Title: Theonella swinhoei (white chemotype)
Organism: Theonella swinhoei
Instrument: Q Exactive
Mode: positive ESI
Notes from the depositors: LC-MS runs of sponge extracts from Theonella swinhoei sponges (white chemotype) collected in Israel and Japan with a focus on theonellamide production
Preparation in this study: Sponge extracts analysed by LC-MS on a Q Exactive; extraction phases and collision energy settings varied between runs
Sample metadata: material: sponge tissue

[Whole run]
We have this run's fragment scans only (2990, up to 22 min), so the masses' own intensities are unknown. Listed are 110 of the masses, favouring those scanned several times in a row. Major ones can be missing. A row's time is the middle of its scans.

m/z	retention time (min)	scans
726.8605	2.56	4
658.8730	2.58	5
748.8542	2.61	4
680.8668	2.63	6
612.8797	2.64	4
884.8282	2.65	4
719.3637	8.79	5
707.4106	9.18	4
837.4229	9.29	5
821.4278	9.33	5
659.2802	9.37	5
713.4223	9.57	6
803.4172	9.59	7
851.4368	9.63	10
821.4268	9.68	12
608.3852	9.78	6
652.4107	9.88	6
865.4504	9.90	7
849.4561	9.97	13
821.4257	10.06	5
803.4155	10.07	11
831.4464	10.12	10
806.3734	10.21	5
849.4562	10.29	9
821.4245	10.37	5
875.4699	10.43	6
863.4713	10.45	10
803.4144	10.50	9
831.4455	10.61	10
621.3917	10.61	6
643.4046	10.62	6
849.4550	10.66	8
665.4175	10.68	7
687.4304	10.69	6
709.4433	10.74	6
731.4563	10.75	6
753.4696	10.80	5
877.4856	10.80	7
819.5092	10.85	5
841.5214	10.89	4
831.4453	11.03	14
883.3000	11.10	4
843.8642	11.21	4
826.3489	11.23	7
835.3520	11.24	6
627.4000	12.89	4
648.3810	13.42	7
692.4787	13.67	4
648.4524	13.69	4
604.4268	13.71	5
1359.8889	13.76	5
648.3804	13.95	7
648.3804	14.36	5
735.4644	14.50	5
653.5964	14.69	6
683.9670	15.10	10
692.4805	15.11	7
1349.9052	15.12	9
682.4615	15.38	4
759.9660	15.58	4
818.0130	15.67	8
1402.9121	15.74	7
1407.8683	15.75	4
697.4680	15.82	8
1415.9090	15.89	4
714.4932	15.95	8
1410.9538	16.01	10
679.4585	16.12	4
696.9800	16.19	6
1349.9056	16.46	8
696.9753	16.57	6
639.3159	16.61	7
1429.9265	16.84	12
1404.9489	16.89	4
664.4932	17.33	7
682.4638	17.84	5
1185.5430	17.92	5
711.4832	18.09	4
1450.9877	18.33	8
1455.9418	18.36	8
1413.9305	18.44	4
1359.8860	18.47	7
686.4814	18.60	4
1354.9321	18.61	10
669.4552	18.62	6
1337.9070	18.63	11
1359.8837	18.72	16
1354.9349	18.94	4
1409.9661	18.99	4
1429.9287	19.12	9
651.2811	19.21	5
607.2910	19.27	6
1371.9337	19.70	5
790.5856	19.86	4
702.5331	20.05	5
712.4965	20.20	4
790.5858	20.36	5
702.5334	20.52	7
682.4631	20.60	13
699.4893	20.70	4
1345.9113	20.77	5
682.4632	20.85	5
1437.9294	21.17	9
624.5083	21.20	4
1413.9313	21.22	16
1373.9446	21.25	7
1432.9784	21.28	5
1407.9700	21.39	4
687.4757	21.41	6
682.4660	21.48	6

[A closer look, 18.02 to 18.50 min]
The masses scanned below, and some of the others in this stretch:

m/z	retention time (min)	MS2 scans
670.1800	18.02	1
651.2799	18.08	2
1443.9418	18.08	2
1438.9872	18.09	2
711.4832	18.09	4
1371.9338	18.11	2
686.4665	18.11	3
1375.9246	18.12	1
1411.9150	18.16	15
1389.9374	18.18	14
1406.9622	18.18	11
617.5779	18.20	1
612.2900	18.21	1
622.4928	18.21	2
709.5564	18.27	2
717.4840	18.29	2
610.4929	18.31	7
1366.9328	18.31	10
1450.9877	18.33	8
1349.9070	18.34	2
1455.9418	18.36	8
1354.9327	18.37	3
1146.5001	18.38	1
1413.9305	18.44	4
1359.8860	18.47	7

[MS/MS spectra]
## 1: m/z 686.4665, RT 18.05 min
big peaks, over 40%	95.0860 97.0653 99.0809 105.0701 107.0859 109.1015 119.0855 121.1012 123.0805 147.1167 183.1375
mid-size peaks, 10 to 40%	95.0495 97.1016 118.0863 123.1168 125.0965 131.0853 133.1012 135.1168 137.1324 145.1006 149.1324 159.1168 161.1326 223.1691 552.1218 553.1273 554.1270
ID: Small ions: 161.1326 C12H17+, 159.1168 C12H15+, 149.1324 C11H17+, 137.1324 C10H17+, 135.1168 C10H15+, 133.1012 C10H13+, 131.0853 C10H11+, 125.0965 C8H13O+, 123.1168 C9H15+, 121.1012 C9H13+, 119.0855 C9H11+, 118.0863 C5H12NO2+, 109.1015 C8H13+, 107.0859 C8H11+, 105.0701 C8H9+, 99.0809 C6H11O+, 97.1016 C7H13+, 97.0653 C6H9O+, 95.0860 C7H11+, 95.0495 C6H7O+.

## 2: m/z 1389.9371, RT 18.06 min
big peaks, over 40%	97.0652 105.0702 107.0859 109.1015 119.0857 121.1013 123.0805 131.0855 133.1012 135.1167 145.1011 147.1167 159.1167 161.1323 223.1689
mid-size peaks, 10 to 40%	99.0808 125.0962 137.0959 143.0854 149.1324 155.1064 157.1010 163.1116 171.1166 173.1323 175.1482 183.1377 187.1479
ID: Tentatively COC1CC(C)OC(CCC(C)C2OC(=O)C=CC(C)=CCC(O)CC3C=CCC(CC(OC)C(C)C(O)CC(O)C(C)C(O)C(C)C(C(C)CCC4CC(OC)CC(C)O4)OC(=O)C=CC(C)=CCC(O)CC4C=CCC(CC(OC)C(C)C(O)CC(O)C(C)C(O)C2C)O4)O3)C1 or a related isomer (C78H132O20, [M+H]+). Confidence 0.51.
Fragment ions:
- 97.0652: C6H9O+
- 99.0808: C6H11O+
- 105.0702: C8H9+
- 107.0859: C8H11+
- 109.1015: C8H13+
- 119.0857: C9H11+
- 121.1013: C9H13+
- 123.0805: C8H11O+
- 125.0962: C8H13O+
- 131.0855: C10H11+
- 133.1012: C10H13+
- 135.1167: C10H15+
- 137.0959: C9H13O+
- 143.0854: C11H11+
- 145.1011: C11H13+
- 147.1167: C11H15+
- 149.1324: C11H17+
- 155.1064: C9H15O2+
- 157.1010: C12H13+
- 159.1167: C12H15+
- 161.1323: C12H17+
- 163.1116: C11H15O+
- 171.1166: C13H15+
- 173.1323: C13H17+
- 175.1482: C13H19+
- 183.1377: C11H19O2+

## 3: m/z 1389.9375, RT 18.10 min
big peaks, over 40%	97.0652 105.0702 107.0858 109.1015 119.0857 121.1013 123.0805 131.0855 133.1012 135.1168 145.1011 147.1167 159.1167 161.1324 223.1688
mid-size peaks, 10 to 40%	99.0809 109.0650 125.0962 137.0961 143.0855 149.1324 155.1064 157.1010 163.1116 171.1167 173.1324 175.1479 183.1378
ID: Tentatively COC1CC(C)OC(CCC(C)C2OC(=O)C=CC(C)=CCC(O)CC3C=CCC(CC(OC)C(C)C(O)CC(O)C(C)C(O)C(C)C(C(C)CCC4CC(OC)CC(C)O4)OC(=O)C=CC(C)=CCC(O)CC4C=CCC(CC(OC)C(C)C(O)CC(O)C(C)C(O)C2C)O4)O3)C1 or a related isomer (C78H132O20, [M+H]+). Confidence 0.51.
Fragment ions:
- 97.0652: C6H9O+
- 99.0809: C6H11O+
- 105.0702: C8H9+
- 107.0858: C8H11+
- 109.0650: C7H9O+
- 109.1015: C8H13+
- 119.0857: C9H11+
- 121.1013: C9H13+
- 123.0805: C8H11O+
- 125.0962: C8H13O+
- 131.0855: C10H11+
- 133.1012: C10H13+
- 135.1168: C10H15+
- 137.0961: C9H13O+
- 143.0855: C11H11+
- 145.1011: C11H13+
- 147.1167: C11H15+
- 149.1324: C11H17+
- 155.1064: C9H15O2+
- 157.1010: C12H13+
- 159.1167: C12H15+
- 161.1324: C12H17+
- 163.1116: C11H15O+
- 171.1167: C13H15+
- 173.1324: C13H17+
- 175.1479: C13H19+
- 183.1378: C11H19O2+

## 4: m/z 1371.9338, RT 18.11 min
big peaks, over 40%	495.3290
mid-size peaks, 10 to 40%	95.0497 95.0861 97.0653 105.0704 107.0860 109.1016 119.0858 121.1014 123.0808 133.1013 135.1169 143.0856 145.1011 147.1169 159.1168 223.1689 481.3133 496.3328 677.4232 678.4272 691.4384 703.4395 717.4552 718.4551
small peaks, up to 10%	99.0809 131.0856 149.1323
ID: Tentative composition C78H131O19+. This ion alone may not settle the call. Confidence 0.75.
Fragment ions:
- 95.0497: C6H7O+
- 95.0861: C7H11+
- 97.0653: C6H9O+
- 99.0809: C6H11O+
- 105.0704: C8H9+
- 107.0860: C8H11+
- 109.1016: C8H13+
- 119.0858: C9H11+
- 121.1014: C9H13+
- 123.0808: C8H11O+
- 131.0856: C10H11+
- 133.1013: C10H13+
- 135.1169: C10H15+
- 143.0856: C11H11+
- 145.1011: C11H13+
- 147.1169: C11H15+
- 149.1323: C11H17+
- 159.1168: C12H15+
- 481.3133: C34H41O2+
- 495.3290: C35H43O2+

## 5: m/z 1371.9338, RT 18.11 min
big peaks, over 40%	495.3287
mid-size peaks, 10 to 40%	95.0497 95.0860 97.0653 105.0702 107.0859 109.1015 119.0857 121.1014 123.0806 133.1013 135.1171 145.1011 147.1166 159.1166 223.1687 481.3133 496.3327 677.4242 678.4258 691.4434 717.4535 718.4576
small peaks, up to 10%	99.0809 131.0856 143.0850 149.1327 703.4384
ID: Tentative composition C78H131O19+. This ion alone may not settle the call. Confidence 0.74.
Fragment ions:
- 95.0497: C6H7O+
- 95.0860: C7H11+
- 97.0653: C6H9O+
- 99.0809: C6H11O+
- 105.0702: C8H9+
- 107.0859: C8H11+
- 109.1015: C8H13+
- 119.0857: C9H11+
- 121.1014: C9H13+
- 123.0806: C8H11O+
- 131.0856: C10H11+
- 133.1013: C10H13+
- 135.1171: C10H15+
- 145.1011: C11H13+
- 147.1166: C11H15+
- 149.1327: C11H17+
- 159.1166: C12H15+
- 481.3133: C34H41O2+
- 495.3287: C35H43O2+

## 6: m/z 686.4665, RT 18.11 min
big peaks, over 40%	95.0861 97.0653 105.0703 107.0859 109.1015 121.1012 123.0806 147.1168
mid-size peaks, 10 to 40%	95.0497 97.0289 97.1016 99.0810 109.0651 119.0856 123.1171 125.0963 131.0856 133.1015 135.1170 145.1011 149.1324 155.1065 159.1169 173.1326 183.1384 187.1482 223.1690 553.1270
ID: Small ions: 173.1326 C13H17+, 159.1169 C12H15+, 149.1324 C11H17+, 147.1168 C11H15+, 145.1011 C11H13+, 135.1170 C10H15+, 133.1015 C10H13+, 131.0856 C10H11+, 123.1171 C9H15+, 121.1012 C9H13+, 119.0856 C9H11+, 109.1015 C8H13+, 109.0651 C7H9O+, 107.0859 C8H11+, 105.0703 C8H9+, 99.0810 C6H11O+, 97.1016 C7H13+, 97.0653 C6H9O+, 97.0289 C5H5O2+, 95.0861 C7H11+, 95.0497 C6H7O+. Ranked ion formulas (unconfirmed): C33H68NO13+ 0.10.

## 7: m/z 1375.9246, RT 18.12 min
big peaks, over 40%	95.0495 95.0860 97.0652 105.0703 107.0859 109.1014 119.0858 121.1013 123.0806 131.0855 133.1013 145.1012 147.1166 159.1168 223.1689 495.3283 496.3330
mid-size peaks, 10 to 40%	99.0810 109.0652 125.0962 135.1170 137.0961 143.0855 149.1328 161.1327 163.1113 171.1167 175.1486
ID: Tentatively Swinholide B, COC1CC(O)CC(O)C(C)C(C(C)C(O)C(C)CCC2CC(OC)CC(C)O2)OC(=O)C=CC(C)=CCC(O)CC2CC=CC(CC(OC)C(C)C(O)CC(O)C(C)C(C(C)C(O)C(C)CCC3CC(OC)CC(C)O3)OC(=O)C=CC(C)=CCC(O)CC3CC=CC(C1)O3)O2 or a related isomer (C77H130O20, [M+H]+). Confidence 0.51.
Fragment ions:
- 95.0495: C6H7O+
- 95.0860: C7H11+
- 97.0652: C6H9O+
- 99.0810: C6H11O+
- 105.0703: C8H9+
- 107.0859: C8H11+
- 109.0652: C7H9O+
- 109.1014: C8H13+
- 119.0858: C9H11+
- 121.1013: C9H13+
- 123.0806: C8H11O+
- 125.0962: C8H13O+
- 131.0855: C10H11+
- 133.1013: C10H13+
- 135.1170: C10H15+
- 137.0961: C9H13O+
- 143.0855: C11H11+
- 145.1012: C11H13+
- 147.1166: C11H15+
- 149.1328: C11H17+
- 159.1168: C12H15+
- 161.1327: C12H17+
- 171.1167: C13H15+
- 175.1486: C13H19+
- 495.3283: C35H43O2+

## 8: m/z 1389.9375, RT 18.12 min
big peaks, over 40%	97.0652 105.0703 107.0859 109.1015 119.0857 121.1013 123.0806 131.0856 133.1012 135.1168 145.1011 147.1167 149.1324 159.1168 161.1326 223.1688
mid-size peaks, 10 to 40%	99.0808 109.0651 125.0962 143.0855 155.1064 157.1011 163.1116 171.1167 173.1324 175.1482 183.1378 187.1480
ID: Tentatively COC1CC(C)OC(CCC(C)C(O)C(C)C2OC(=O)C=CC(C)=CCC(O)CC3C=CCC(CC(OC)C(C)C(O)CC(O)C(C)C(C(C)C(O)C(C)CCC4CC(OC)CC(C)O4)OC(=O)C=CC(C)=CCC(O)CC4C=CC(CO4)CC(OC)C(C)C(O)CC(O)C2C)O3)C1 or a related isomer (C78H132O20, [M+H]+). Confidence 0.51.
Fragment ions:
- 97.0652: C6H9O+
- 99.0808: C6H11O+
- 105.0703: C8H9+
- 107.0859: C8H11+
- 109.0651: C7H9O+
- 109.1015: C8H13+
- 119.0857: C9H11+
- 121.1013: C9H13+
- 123.0806: C8H11O+
- 125.0962: C8H13O+
- 131.0856: C10H11+
- 133.1012: C10H13+
- 135.1168: C10H15+
- 143.0855: C11H11+
- 145.1011: C11H13+
- 147.1167: C11H15+
- 149.1324: C11H17+
- 155.1064: C9H15O2+
- 157.1011: C12H13+
- 159.1168: C12H15+
- 161.1326: C12H17+
- 163.1116: C11H15O+
- 171.1167: C13H15+
- 173.1324: C13H17+
- 175.1482: C13H19+
- 183.1378: C11H19O2+
- 187.1480: C14H19+

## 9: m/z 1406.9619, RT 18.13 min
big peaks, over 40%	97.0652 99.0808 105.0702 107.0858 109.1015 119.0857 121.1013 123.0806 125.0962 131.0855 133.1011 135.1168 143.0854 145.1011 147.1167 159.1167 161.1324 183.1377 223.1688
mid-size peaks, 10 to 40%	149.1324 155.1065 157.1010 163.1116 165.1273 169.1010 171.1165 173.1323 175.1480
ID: Ion C78H136NO20+, likely [M+NH4]+ of C78H132O20; structure open. Confidence 0.83.
Fragment ions:
- 97.0652: C6H9O+
- 99.0808: C6H11O+
- 105.0702: C8H9+
- 107.0858: C8H11+
- 109.1015: C8H13+
- 119.0857: C9H11+
- 121.1013: C9H13+
- 123.0806: C8H11O+
- 125.0962: C8H13O+
- 131.0855: C10H11+
- 133.1011: C10H13+
- 135.1168: C10H15+
- 143.0854: C11H11+
- 145.1011: C11H13+
- 147.1167: C11H15+
- 149.1324: C11H17+
- 155.1065: C9H15O2+
- 157.1010: C12H13+
- 159.1167: C12H15+
- 161.1324: C12H17+
- 163.1116: C11H15O+
- 165.1273: C11H17O+
- 169.1010: C13H13+
- 171.1165: C13H15+
- 173.1323: C13H17+
- 175.1480: C13H19+
- 183.1377: C11H19O2+
Structure candidates for C78H132O20 [M+NH4]+, most likely first:
- Swinholide A, COC1CC(C)OC(CCC(C)C(O)C(C)C2OC(=O)C=CC(C)=CCC(O)CC3C=CCC(CC(OC)C(C)C(O)CC(O)C(C)C(C(C)C(O)C(C)CCC4CC(OC)CC(C)O4)OC(=O)C=CC(C)=CCC(O)CC4C=CCC(CC(OC)C(C)C(O)CC(O)C2C)O4)O3)C1, p=0.07
- COC1CC(C)OC(CCC(C)C(O)C(C)C(O)C(C)C2CC(O)C(C)C(OC)CC3CC=CC(CC(O)CC=C(C)C=CC(=O)OC(C(C)CCC4CC(OC)CC(C)O4)C(C)C(O)C(C)C(O)CC(O)C(C)C(OC)CC4CC=CC(CC(O)CC=C(C)C=CC(=O)O2)O4)O3)C1, p=0.04
- not listed, p=0.89

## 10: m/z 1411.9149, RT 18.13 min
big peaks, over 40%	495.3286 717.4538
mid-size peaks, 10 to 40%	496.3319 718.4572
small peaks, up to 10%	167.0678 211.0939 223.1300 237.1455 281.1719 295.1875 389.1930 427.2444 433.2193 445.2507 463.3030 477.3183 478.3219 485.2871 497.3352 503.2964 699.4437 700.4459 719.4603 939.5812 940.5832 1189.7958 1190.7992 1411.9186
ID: Tentative composition C78H132NaO20+. Confidence 0.78.
Fragment ions:
- 389.1930: C29H25O+
- 477.3183: C35H41O+
- 495.3286: C35H43O2+
- 1411.9186: precursor

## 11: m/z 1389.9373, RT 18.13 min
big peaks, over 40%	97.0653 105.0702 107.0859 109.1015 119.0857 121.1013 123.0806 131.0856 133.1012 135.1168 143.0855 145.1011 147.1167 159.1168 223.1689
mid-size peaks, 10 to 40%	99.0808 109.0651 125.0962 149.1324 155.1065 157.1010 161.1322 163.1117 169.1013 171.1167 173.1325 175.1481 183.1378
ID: Tentatively COC1CC(C)OC(CCC(C)C(O)C(C)C2OC(=O)C=CC(C)=CCC(O)CC3C=CCC(CC(OC)C(C)C(O)CC(O)C(C)C(C(C)C(O)C(C)CCC4CC(OC)CC(C)O4)OC(=O)C=CC(C)=CCC(O)CC4C=CC(CO4)CC(OC)C(C)C(O)CC(O)C2C)O3)C1 or a related isomer (C78H132O20, [M+H]+). Confidence 0.51.
Fragment ions:
- 97.0653: C6H9O+
- 99.0808: C6H11O+
- 105.0702: C8H9+
- 107.0859: C8H11+
- 109.0651: C7H9O+
- 109.1015: C8H13+
- 119.0857: C9H11+
- 121.1013: C9H13+
- 123.0806: C8H11O+
- 125.0962: C8H13O+
- 131.0856: C10H11+
- 133.1012: C10H13+
- 135.1168: C10H15+
- 143.0855: C11H11+
- 145.1011: C11H13+
- 147.1167: C11H15+
- 149.1324: C11H17+
- 155.1065: C9H15O2+
- 157.1010: C12H13+
- 159.1168: C12H15+
- 161.1322: C12H17+
- 163.1117: C11H15O+
- 169.1013: C13H13+
- 171.1167: C13H15+
- 173.1325: C13H17+
- 175.1481: C13H19+
- 183.1378: C11H19O2+

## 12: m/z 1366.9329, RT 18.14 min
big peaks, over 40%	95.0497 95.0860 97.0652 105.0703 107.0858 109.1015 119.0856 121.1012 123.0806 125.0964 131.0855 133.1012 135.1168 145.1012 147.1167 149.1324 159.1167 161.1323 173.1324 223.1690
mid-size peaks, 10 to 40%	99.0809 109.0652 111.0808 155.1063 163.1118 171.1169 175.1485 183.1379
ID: Small ions: 173.1324 C13H17+, 171.1169 C13H15+, 149.1324 C11H17+, 147.1167 C11H15+, 145.1012 C11H13+, 135.1168 C10H15+, 133.1012 C10H13+, 131.0855 C10H11+, 125.0964 C8H13O+, 121.1012 C9H13+, 119.0856 C9H11+, 111.0808 C7H11O+, 109.1015 C8H13+, 109.0652 C7H9O+, 107.0858 C8H11+, 105.0703 C8H9+, 99.0809 C6H11O+, 97.0652 C6H9O+, 95.0860 C7H11+, 95.0497 C6H7O+.

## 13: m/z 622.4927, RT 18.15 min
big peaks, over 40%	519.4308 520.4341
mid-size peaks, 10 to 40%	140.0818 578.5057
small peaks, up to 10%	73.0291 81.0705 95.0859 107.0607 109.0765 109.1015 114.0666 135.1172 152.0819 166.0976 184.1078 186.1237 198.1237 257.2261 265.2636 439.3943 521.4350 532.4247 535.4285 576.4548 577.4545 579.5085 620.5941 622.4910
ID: Neutral losses: CO2 to 578.5057. Small ions: 152.0819 C7H10N3O+, 140.0818 C6H10N3O+, 114.0666 C4H8N3O+, 109.0765 C6H9N2+, 73.0291 C3H5O2+.

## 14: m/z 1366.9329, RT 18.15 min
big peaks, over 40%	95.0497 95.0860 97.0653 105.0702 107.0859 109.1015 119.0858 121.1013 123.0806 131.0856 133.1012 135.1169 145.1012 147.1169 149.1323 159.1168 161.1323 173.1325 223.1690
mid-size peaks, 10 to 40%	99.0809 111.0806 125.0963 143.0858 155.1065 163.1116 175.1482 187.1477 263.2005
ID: Small ions: 173.1325 C13H17+, 159.1168 C12H15+, 147.1169 C11H15+, 145.1012 C11H13+, 143.0858 C11H11+, 135.1169 C10H15+, 133.1012 C10H13+, 131.0856 C10H11+, 121.1013 C9H13+, 119.0858 C9H11+, 111.0806 C7H11O+, 109.1015 C8H13+, 107.0859 C8H11+, 105.0702 C8H9+, 99.0809 C6H11O+, 97.0653 C6H9O+, 95.0860 C7H11+, 95.0497 C6H7O+.

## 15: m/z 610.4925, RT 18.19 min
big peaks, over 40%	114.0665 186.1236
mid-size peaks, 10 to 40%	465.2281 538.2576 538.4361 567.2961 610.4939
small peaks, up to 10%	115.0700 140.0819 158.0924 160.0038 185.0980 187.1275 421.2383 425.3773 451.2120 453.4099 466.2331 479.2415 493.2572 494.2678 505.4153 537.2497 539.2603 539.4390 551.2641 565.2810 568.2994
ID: Small ions: 158.0924 C6H12N3O2+, 114.0665 C4H8N3O+.

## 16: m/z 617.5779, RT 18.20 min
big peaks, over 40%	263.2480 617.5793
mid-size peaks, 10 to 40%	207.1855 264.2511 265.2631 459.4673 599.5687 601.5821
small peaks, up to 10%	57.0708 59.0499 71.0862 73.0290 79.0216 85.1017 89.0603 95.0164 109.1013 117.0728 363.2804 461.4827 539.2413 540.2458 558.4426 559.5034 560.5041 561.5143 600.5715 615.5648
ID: Neutral losses: H2O to 599.5687. Small ions: 57.0708 C4H9+.

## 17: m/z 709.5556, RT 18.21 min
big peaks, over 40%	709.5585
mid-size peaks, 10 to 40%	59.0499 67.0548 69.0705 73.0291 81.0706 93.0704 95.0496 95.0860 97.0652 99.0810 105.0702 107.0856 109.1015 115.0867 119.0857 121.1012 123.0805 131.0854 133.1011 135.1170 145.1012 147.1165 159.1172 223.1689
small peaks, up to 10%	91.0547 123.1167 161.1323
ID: Small ions: 159.1172 C12H15+, 145.1012 C11H13+, 135.1170 C10H15+, 133.1011 C10H13+, 131.0854 C10H11+, 123.1167 C9H15+, 121.1012 C9H13+, 119.0857 C9H11+, 115.0867 C5H11N2O+, 109.1015 C8H13+, 107.0856 C8H11+, 105.0702 C8H9+, 99.0810 C6H11O+, 97.0652 C6H9O+, 95.0860 C7H11+, 95.0496 C6H7O+, 93.0704 C7H9+, 91.0547 C7H7+, 81.0706 C6H9+, 73.0291 C3H5O2+, 69.0705 C5H9+, 67.0548 C5H7+, 59.0499 C3H7O+. Commonly read as 91.0547 (benzyl or tropylium), though other structures fit.

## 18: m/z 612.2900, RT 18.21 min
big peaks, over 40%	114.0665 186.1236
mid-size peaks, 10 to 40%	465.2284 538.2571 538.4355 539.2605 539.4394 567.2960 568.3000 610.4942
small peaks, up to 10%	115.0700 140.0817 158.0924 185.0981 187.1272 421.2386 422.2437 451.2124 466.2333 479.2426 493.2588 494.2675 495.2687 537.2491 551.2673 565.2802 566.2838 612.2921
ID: Small ions: 158.0924 C6H12N3O2+, 114.0665 C4H8N3O+.

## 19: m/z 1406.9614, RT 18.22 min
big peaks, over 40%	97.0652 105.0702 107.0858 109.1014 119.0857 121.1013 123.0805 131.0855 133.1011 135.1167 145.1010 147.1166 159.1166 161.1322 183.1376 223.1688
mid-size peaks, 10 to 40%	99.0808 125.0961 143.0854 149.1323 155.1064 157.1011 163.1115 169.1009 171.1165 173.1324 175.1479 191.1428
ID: Ion C78H136NO20+, likely [M+NH4]+ of C78H132O20; structure open. Confidence 0.83.
Fragment ions:
- 97.0652: C6H9O+
- 99.0808: C6H11O+
- 105.0702: C8H9+
- 107.0858: C8H11+
- 109.1014: C8H13+
- 119.0857: C9H11+
- 121.1013: C9H13+
- 123.0805: C8H11O+
- 125.0961: C8H13O+
- 131.0855: C10H11+
- 133.1011: C10H13+
- 135.1167: C10H15+
- 143.0854: C11H11+
- 145.1010: C11H13+
- 147.1166: C11H15+
- 149.1323: C11H17+
- 155.1064: C9H15O2+
- 157.1011: C12H13+
- 159.1166: C12H15+
- 161.1322: C12H17+
- 163.1115: C11H15O+
- 169.1009: C13H13+
- 171.1165: C13H15+
- 173.1324: C13H17+
- 175.1479: C13H19+
Structure candidates for C78H132O20 [M+NH4]+, most likely first:
- Swinholide A, COC1CC(C)OC(CCC(C)C(O)C(C)C2OC(=O)C=CC(C)=CCC(O)CC3C=CCC(CC(OC)C(C)C(O)CC(O)C(C)C(C(C)C(O)C(C)CCC4CC(OC)CC(C)O4)OC(=O)C=CC(C)=CCC(O)CC4C=CCC(CC(OC)C(C)C(O)CC(O)C2C)O4)O3)C1, p=0.07
- COC1CC(C)OC(CCC(C)C(O)C(C)C(O)C(C)C2CC(O)C(C)C(OC)CC3CC=CC(CC(O)CC=C(C)C=CC(=O)OC(C(C)CCC4CC(OC)CC(C)O4)C(C)C(O)C(C)C(O)CC(O)C(C)C(OC)CC4CC=CC(CC(O)CC=C(C)C=CC(=O)O2)O4)O3)C1, p=0.04
- not listed, p=0.89

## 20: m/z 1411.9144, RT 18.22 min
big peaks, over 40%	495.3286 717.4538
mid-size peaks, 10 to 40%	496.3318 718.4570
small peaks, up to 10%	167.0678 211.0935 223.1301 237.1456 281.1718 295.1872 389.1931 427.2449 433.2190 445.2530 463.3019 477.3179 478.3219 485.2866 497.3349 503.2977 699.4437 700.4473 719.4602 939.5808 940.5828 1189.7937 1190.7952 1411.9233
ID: Tentative composition C78H132NaO20+.

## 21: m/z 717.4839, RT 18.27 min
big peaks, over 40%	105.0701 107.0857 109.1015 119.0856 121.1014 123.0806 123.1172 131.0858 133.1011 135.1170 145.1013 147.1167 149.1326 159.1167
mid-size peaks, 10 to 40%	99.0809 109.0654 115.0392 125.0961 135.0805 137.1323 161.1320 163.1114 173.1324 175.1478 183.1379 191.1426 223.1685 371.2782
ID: Small ions: 173.1324 C13H17+, 149.1326 C11H17+, 147.1167 C11H15+, 145.1013 C11H13+, 137.1323 C10H17+, 135.1170 C10H15+, 133.1011 C10H13+, 131.0858 C10H11+, 123.1172 C9H15+, 121.1014 C9H13+, 119.0856 C9H11+, 115.0392 C5H7O3+, 109.1015 C8H13+, 109.0654 C7H9O+, 107.0857 C8H11+, 105.0701 C8H9+, 99.0809 C6H11O+. Ranked ion formulas (unconfirmed): C44H65N2O6+ 0.13.

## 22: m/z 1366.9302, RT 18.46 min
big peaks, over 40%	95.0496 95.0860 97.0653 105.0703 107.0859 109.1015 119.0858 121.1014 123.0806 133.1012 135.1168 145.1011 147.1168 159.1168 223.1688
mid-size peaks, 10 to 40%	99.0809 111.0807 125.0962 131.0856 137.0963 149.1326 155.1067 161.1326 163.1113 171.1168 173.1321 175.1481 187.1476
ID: Small ions: 171.1168 C13H15+, 161.1326 C12H17+, 159.1168 C12H15+, 149.1326 C11H17+, 147.1168 C11H15+, 145.1011 C11H13+, 135.1168 C10H15+, 133.1012 C10H13+, 131.0856 C10H11+, 121.1014 C9H13+, 119.0858 C9H11+, 111.0807 C7H11O+, 109.1015 C8H13+, 107.0859 C8H11+, 105.0703 C8H9+, 99.0809 C6H11O+, 97.0653 C6H9O+, 95.0860 C7H11+, 95.0496 C6H7O+.

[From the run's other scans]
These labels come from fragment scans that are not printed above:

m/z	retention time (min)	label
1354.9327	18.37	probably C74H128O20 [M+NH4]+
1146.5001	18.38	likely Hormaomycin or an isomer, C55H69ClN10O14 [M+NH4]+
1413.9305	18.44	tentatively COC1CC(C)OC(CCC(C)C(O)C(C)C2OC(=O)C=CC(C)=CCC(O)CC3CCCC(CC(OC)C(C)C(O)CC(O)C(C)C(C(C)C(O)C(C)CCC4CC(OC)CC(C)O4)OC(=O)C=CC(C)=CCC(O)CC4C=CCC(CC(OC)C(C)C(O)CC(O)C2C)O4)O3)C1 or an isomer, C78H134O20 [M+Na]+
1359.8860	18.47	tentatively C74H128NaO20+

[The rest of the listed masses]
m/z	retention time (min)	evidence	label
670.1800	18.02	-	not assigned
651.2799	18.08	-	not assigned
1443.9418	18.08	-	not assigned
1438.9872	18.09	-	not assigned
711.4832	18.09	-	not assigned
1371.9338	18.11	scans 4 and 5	tentatively C78H131O19+
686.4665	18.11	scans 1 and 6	not assigned
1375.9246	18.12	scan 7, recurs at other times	tentatively Swinholide B or an isomer, C77H130O20 [M+H]+ (perhaps background, or a peak's tail)
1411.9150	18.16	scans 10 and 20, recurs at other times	tentatively C78H132NaO20+ (perhaps background, or a peak's tail)
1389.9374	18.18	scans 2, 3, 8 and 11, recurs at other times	tentatively COC1CC(C)OC(CCC(C)C2OC(=O)C=CC(C)=CCC(O)CC3C=CCC(CC(OC)C(C)C(O)CC(O)C(C)C(O)C(C)C(C(C)CCC4CC(OC)CC(C)O4)OC(=O)C=CC(C)=CCC(O)CC4C=CCC(CC(OC)C(C)C(O)CC(O)C(C)C(O)C2C)O4)O3)C1 or an isomer, C78H132O20 [M+H]+ (perhaps background, or a peak's tail)
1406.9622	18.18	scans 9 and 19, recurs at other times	probably C78H132O20 [M+NH4]+ (perhaps background, or a peak's tail)
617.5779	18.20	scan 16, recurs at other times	not assigned (perhaps background, or a peak's tail)
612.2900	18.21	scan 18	not assigned
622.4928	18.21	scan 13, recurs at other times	not assigned (perhaps background, or a peak's tail)
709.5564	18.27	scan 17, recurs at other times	not assigned (perhaps background, or a peak's tail)
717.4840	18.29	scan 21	not assigned
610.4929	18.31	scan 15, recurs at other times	not assigned (perhaps background, or a peak's tail)
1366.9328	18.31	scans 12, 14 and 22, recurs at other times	not assigned (perhaps background, or a peak's tail)
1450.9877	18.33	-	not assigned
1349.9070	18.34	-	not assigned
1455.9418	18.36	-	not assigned